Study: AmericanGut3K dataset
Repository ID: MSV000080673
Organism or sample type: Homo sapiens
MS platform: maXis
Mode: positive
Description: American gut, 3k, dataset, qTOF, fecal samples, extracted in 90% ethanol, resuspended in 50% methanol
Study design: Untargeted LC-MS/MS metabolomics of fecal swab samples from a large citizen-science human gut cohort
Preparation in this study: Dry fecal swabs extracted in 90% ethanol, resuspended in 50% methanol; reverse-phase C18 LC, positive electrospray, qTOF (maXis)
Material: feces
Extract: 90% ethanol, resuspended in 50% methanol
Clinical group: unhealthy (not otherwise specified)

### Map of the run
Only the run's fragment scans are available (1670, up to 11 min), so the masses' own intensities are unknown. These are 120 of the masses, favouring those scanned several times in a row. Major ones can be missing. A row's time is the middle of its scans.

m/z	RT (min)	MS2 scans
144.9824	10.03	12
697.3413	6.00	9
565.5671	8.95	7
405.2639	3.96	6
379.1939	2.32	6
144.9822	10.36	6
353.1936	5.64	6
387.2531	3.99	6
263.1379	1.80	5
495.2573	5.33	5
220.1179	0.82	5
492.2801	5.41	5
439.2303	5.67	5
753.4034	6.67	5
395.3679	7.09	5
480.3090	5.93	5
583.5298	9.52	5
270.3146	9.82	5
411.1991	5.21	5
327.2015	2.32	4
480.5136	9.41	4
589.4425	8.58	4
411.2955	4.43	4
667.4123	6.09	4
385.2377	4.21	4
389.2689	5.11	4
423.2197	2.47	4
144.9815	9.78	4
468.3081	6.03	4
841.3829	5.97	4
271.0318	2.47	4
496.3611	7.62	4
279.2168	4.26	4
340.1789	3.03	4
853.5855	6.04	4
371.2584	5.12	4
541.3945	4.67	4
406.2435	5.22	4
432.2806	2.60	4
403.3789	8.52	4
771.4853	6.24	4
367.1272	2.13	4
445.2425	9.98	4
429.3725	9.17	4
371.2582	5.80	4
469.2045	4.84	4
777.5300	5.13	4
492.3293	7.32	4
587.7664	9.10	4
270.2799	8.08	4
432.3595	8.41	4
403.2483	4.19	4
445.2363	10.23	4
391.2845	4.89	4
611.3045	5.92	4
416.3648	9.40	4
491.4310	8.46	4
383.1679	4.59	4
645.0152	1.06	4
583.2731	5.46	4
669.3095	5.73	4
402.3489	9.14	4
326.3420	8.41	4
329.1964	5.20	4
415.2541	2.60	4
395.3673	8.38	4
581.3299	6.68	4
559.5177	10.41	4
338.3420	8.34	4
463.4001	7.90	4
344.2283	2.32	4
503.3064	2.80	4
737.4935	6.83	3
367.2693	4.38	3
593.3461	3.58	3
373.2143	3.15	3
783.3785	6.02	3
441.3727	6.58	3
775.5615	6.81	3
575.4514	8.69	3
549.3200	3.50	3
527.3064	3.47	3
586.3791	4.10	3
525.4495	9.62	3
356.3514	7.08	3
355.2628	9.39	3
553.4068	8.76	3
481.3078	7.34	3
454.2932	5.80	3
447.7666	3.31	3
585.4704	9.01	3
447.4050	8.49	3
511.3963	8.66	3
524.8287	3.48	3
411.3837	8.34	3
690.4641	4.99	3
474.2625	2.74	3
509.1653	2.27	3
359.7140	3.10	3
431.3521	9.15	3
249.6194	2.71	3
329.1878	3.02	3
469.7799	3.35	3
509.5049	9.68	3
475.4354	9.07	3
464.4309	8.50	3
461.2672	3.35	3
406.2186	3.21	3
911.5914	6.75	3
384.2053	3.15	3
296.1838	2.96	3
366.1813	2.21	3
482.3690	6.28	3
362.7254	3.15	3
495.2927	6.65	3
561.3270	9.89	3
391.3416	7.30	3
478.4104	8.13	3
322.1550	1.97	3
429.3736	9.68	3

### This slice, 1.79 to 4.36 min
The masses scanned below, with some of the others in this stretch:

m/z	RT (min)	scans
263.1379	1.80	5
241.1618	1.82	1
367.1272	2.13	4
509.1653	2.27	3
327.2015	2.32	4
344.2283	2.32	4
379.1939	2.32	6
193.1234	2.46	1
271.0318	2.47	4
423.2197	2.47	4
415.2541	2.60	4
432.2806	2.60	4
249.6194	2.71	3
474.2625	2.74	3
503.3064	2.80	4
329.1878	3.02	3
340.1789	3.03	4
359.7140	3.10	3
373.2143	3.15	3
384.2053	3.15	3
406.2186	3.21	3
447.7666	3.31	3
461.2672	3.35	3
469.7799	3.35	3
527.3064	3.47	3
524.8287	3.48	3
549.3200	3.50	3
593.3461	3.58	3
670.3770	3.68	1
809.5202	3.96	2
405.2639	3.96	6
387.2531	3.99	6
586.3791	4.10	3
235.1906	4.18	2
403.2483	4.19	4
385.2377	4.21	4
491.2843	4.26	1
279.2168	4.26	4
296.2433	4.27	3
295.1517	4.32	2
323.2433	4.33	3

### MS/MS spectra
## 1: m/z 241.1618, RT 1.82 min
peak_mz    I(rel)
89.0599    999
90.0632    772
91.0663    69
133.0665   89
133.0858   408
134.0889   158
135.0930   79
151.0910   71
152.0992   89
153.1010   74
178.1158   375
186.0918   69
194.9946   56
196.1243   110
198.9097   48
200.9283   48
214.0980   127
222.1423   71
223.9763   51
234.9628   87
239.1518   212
Formula: undetermined. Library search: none.

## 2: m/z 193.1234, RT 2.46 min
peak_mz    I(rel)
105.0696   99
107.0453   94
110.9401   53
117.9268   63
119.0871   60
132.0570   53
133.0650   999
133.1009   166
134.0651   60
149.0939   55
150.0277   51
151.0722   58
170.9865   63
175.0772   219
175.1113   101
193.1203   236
Neutral losses: H2O to 175.1113. Fragments with one fitting formula: 105.0696 C8H9+. Formula: undetermined. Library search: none.

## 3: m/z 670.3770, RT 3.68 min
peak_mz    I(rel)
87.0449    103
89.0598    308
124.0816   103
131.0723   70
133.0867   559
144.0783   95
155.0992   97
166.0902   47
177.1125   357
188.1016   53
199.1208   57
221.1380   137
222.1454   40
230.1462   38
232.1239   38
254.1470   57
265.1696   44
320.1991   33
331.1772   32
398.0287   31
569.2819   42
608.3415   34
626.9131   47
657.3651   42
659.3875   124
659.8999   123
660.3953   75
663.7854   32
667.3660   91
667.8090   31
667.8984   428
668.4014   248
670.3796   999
Best ion formula, uncertain: C32H57NNaO12+. This ion alone may not settle the call.
Assigned peaks: 87.0449 C4H7O2+ | 89.0598 C4H9O2+ | 131.0723 C9H9N+• | 144.0783 C8H11NNa+ | 221.1380 C10H21O5+ | 222.1454 C11H21NNaO2+ | 670.3796 C32H57NNaO12+ (precursor)

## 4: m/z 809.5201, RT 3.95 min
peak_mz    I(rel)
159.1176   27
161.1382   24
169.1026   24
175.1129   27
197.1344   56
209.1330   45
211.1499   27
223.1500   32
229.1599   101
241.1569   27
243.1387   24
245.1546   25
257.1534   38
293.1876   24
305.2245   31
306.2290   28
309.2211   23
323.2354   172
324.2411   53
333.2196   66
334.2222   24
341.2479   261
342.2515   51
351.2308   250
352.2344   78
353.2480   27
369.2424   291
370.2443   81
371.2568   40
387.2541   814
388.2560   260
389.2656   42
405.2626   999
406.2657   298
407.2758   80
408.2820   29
The ion is C48H73O10+.

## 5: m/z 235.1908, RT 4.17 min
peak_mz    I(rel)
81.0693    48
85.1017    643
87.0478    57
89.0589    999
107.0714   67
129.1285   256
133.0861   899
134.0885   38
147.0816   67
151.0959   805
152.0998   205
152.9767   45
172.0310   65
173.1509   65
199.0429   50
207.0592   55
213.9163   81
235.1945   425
Tentatively 2-[2-(2-hexoxyethoxy)ethoxy]ethanol, CCCCCCOCCOCCOCCO (C12H26O4, [M+H]+). Likely class: Organooxygen compounds.
Possible structures for C12H26O4 [M+H]+ (probability): 2-[2-(2-hexoxyethoxy)ethoxy]ethanol, CCCCCCOCCOCCOCCO: 51% | 2-[2-[2-(4-methylpentoxy)ethoxy]ethoxy]ethanol, CC(C)CCCOCCOCCOCCO: 11% | CCC(C)CCOCCOCCOCCO (in silico): 3% | something else: 35%
Assigned peaks: 81.0693 C6H9+ | 85.1017 C6H13+ | 89.0589 C4H9O2+ | 151.0959 C6H15O4+ loss of C6H12

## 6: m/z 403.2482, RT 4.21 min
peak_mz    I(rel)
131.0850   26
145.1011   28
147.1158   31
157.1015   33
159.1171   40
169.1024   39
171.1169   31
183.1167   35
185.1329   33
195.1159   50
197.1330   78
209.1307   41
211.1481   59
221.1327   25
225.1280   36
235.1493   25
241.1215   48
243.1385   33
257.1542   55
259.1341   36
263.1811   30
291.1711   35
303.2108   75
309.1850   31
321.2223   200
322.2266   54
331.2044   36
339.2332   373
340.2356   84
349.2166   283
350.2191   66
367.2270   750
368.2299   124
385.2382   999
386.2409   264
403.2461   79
[M+H]+, C24H34O5, CC(CCC(=O)O)C1CCC2C3C(=O)CC4CC(=O)CCC4(C)C3CC(=O)C12C, Dehydrocholic acid [level 2]. Class: Lipids and lipid-like molecules / Steroids and steroid derivatives.
Assigned peaks: 131.0850 C10H11+ | 145.1011 C11H13+ | 147.1158 C11H15+ | 157.1015 C12H13+ | 159.1171 C12H15+ | 171.1169 C13H15+ | 183.1167 C14H15+ | 185.1329 C14H17+ | 195.1159 C15H15+ | 197.1330 C15H17+ | 211.1481 C16H19+ | 241.1215 C16H17O2+ | 303.2108 C23H27+ | 309.1850 C21H25O2+ | 331.2044 C24H27O+ | 367.2270 C24H31O3+ loss of 2 H2O | 403.2461 C24H35O5+ (precursor)

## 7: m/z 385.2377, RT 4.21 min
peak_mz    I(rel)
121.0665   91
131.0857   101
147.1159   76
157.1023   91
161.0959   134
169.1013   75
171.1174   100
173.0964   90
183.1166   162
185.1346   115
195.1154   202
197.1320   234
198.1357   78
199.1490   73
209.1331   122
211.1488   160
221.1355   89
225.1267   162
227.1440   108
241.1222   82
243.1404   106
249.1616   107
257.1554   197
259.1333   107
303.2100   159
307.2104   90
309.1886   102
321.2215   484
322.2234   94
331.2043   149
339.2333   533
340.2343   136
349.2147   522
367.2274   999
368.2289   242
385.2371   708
Elutes with scan 6, and the two masses fit one molecule, C24H34O5, as [M+H]+ there and [M+H-H2O]+ here. The ion is then C24H33O4+.

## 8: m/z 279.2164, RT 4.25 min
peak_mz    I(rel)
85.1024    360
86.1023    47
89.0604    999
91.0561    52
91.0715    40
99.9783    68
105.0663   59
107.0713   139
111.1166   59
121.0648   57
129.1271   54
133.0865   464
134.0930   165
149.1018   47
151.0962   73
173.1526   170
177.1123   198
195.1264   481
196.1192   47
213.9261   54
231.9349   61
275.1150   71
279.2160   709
Fragments with one fitting formula: 151.0962 C6H15O4+, 129.1271 C8H17O+. Formula: undetermined. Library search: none.

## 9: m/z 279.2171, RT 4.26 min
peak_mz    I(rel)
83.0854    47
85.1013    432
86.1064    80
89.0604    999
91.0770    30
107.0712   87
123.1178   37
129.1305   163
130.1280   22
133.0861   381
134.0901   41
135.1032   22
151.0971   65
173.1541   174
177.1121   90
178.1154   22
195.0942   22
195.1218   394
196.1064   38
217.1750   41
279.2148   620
Fragments with one fitting formula: 151.0971 C7H11N4+, 85.1013 C6H13+. Formula: undetermined. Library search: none.

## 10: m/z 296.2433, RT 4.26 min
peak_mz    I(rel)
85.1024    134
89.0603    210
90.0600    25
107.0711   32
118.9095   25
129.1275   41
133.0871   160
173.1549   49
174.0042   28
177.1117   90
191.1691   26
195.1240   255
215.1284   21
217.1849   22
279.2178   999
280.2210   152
Best ion formula, uncertain: C14H34NO5+. This ion alone may not settle the call.

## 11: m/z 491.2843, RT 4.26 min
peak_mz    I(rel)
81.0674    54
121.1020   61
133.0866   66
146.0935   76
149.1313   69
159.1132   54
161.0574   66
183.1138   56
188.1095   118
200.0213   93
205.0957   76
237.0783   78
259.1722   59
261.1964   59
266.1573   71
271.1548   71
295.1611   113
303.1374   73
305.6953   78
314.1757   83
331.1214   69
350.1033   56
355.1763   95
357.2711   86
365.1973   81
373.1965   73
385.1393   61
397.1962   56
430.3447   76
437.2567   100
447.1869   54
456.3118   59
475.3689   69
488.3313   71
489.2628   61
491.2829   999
Best ion formula, uncertain: C22H44NaO10+. This ion alone may not settle the call.

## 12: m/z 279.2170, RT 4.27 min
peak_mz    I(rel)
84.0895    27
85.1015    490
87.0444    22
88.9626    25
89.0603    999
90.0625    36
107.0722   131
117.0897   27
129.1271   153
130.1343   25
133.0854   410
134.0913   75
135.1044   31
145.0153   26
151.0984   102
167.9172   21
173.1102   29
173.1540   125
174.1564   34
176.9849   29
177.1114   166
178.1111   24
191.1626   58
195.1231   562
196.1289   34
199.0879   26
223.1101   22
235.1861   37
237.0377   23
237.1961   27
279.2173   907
Best ion formula, uncertain: C14H31O5+. This ion alone may not settle the call.
Assigned peaks: 85.1015 C6H13+ | 89.0603 C4H9O2+ | 129.1271 C8H17O+ | 173.1540 C10H21O2+ | 195.1231 C8H19O5+ loss of C6H12 | 279.2173 C14H31O5+ (precursor)

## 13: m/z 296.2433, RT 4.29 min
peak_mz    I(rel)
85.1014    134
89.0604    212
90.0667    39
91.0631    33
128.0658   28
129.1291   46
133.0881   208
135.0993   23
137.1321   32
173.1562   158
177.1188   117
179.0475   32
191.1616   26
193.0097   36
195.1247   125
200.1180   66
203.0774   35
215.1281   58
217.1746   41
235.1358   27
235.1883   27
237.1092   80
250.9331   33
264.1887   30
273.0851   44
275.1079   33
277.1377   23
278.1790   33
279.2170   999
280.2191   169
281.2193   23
Best ion formula, uncertain: C14H34NO5+. This ion alone may not settle the call.

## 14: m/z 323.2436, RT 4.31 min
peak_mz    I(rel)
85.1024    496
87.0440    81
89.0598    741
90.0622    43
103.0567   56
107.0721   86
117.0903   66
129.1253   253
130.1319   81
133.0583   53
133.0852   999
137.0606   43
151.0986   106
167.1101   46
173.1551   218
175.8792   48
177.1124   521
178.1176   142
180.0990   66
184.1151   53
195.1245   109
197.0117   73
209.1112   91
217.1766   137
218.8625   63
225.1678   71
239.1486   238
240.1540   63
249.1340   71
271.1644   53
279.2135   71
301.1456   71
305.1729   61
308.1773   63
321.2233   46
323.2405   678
Likely formula C16H34O6 ([M+H]+, ion C16H35O6+). This scan alone may not settle the call.
Possible structures for C16H34O6 [M+H]+ (probability): 2-[2-[2-[2-(2-hexoxyethoxy)ethoxy]ethoxy]ethoxy]ethanol, CCCCCCOCCOCCOCCOCCOCCO: 14% | something else: 86%
Assigned peaks: 87.0440 C4H7O2+ | 89.0598 C4H9O2+ | 117.0903 C6H13O2+ | 239.1486 C10H23O6+ loss of C6H12 | 323.2405 C16H35O6+ (precursor)

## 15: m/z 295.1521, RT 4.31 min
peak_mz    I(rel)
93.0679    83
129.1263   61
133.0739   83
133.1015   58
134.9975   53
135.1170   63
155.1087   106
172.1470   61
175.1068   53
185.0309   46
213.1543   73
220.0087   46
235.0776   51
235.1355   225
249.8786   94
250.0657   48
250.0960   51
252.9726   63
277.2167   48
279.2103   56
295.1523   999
Best ion formula, uncertain: C14H24NaO5+. This scan alone may not settle the call.

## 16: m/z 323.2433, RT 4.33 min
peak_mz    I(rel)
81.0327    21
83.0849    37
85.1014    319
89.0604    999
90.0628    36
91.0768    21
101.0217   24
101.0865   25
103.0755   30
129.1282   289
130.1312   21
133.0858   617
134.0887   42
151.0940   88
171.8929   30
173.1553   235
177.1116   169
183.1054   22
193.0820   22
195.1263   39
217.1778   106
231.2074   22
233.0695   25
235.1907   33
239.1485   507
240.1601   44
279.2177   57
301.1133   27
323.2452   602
Fragments with one fitting formula: 85.1014 C6H13+. Formula: undetermined. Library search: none.

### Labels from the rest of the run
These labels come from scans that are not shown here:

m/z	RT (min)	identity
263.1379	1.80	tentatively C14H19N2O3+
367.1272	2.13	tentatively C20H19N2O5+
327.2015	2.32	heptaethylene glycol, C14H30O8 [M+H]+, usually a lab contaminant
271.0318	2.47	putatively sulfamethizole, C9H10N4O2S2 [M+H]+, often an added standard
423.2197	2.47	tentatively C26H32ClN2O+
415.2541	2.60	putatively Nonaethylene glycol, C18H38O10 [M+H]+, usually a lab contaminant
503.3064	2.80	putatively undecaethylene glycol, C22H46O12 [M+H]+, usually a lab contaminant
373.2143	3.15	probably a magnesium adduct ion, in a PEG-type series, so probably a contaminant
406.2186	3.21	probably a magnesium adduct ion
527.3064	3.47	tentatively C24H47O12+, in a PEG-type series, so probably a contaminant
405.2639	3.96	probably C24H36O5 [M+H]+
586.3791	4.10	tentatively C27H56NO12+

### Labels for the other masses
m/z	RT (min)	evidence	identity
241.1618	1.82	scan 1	not assigned
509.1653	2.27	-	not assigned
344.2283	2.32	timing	probably [M+NH4]+ of the molecule that gives 327.2015 (heptaethylene glycol), usually a lab contaminant
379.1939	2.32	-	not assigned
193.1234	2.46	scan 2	not assigned
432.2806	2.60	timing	probably [M+NH4]+ of the molecule that gives 415.2541 (putatively Nonaethylene glycol), usually a lab contaminant
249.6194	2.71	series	likely an ethoxylated polymer, one of a series with steps of C2H4O
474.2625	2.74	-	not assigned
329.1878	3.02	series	likely an ethoxylated polymer, one of a series with steps of C2H4O
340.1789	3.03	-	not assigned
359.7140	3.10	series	likely an ethoxylated polymer, one of a series with steps of C2H4O
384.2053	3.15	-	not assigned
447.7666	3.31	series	likely an ethoxylated polymer, one of a series with steps of C2H4O
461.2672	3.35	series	likely an ethoxylated polymer, one of a series with steps of C2H4O
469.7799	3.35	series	likely an ethoxylated polymer, one of a series with steps of C2H4O
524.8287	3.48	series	likely an ethoxylated polymer, one of a series with steps of C2H4O
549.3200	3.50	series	likely an ethoxylated polymer, one of a series with steps of C2H4O
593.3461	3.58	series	likely an ethoxylated polymer, one of a series with steps of C2H4O
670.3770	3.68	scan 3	tentatively C32H57NNaO12+
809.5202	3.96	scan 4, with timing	probably [2M+H]+ of the molecule that gives 405.2639 (C24H36O5)
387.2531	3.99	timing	probably [M+H-H2O]+ of the molecule that gives 405.2639 (C24H36O5)
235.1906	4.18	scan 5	tentatively 2-[2-(2-hexoxyethoxy)ethoxy]ethanol, C12H26O4 [M+H]+, usually a lab contaminant
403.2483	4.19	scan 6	putatively Dehydrocholic acid, C24H34O5 [M+H]+
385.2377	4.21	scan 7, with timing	probably [M+H-H2O]+ of the molecule that gives 403.2483 (putatively Dehydrocholic acid)
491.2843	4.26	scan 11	tentatively C22H44NaO10+
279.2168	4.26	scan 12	tentatively C14H31O5+, in a PEG-type series, so probably a contaminant
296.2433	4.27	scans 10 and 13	tentatively C14H34NO5+
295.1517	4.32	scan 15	tentatively C14H24NaO5+
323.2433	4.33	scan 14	probably C16H34O6 [M+H]+, in a PEG-type series, so probably a contaminant

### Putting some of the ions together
- At 2.32 min, 2 masses probably come from one molecule, heptaethylene glycol (C14H30O8), usually a lab contaminant: 327.2015 [M+H]+ and 344.2283 [M+NH4]+.
- At 2.60 min, 2 masses probably come from one molecule, putatively Nonaethylene glycol (C18H38O10), usually a lab contaminant: 415.2541 [M+H]+ and 432.2806 [M+NH4]+.
- At 3.96 min, 3 masses probably come from one molecule, C24H36O5: 405.2639 [M+H]+, 387.2531 [M+H-H2O]+ and 809.5202 [2M+H]+.
- At 4.19 min, 2 masses probably come from one molecule, putatively Dehydrocholic acid (C24H34O5): 403.2483 [M+H]+ and 385.2377 [M+H-H2O]+.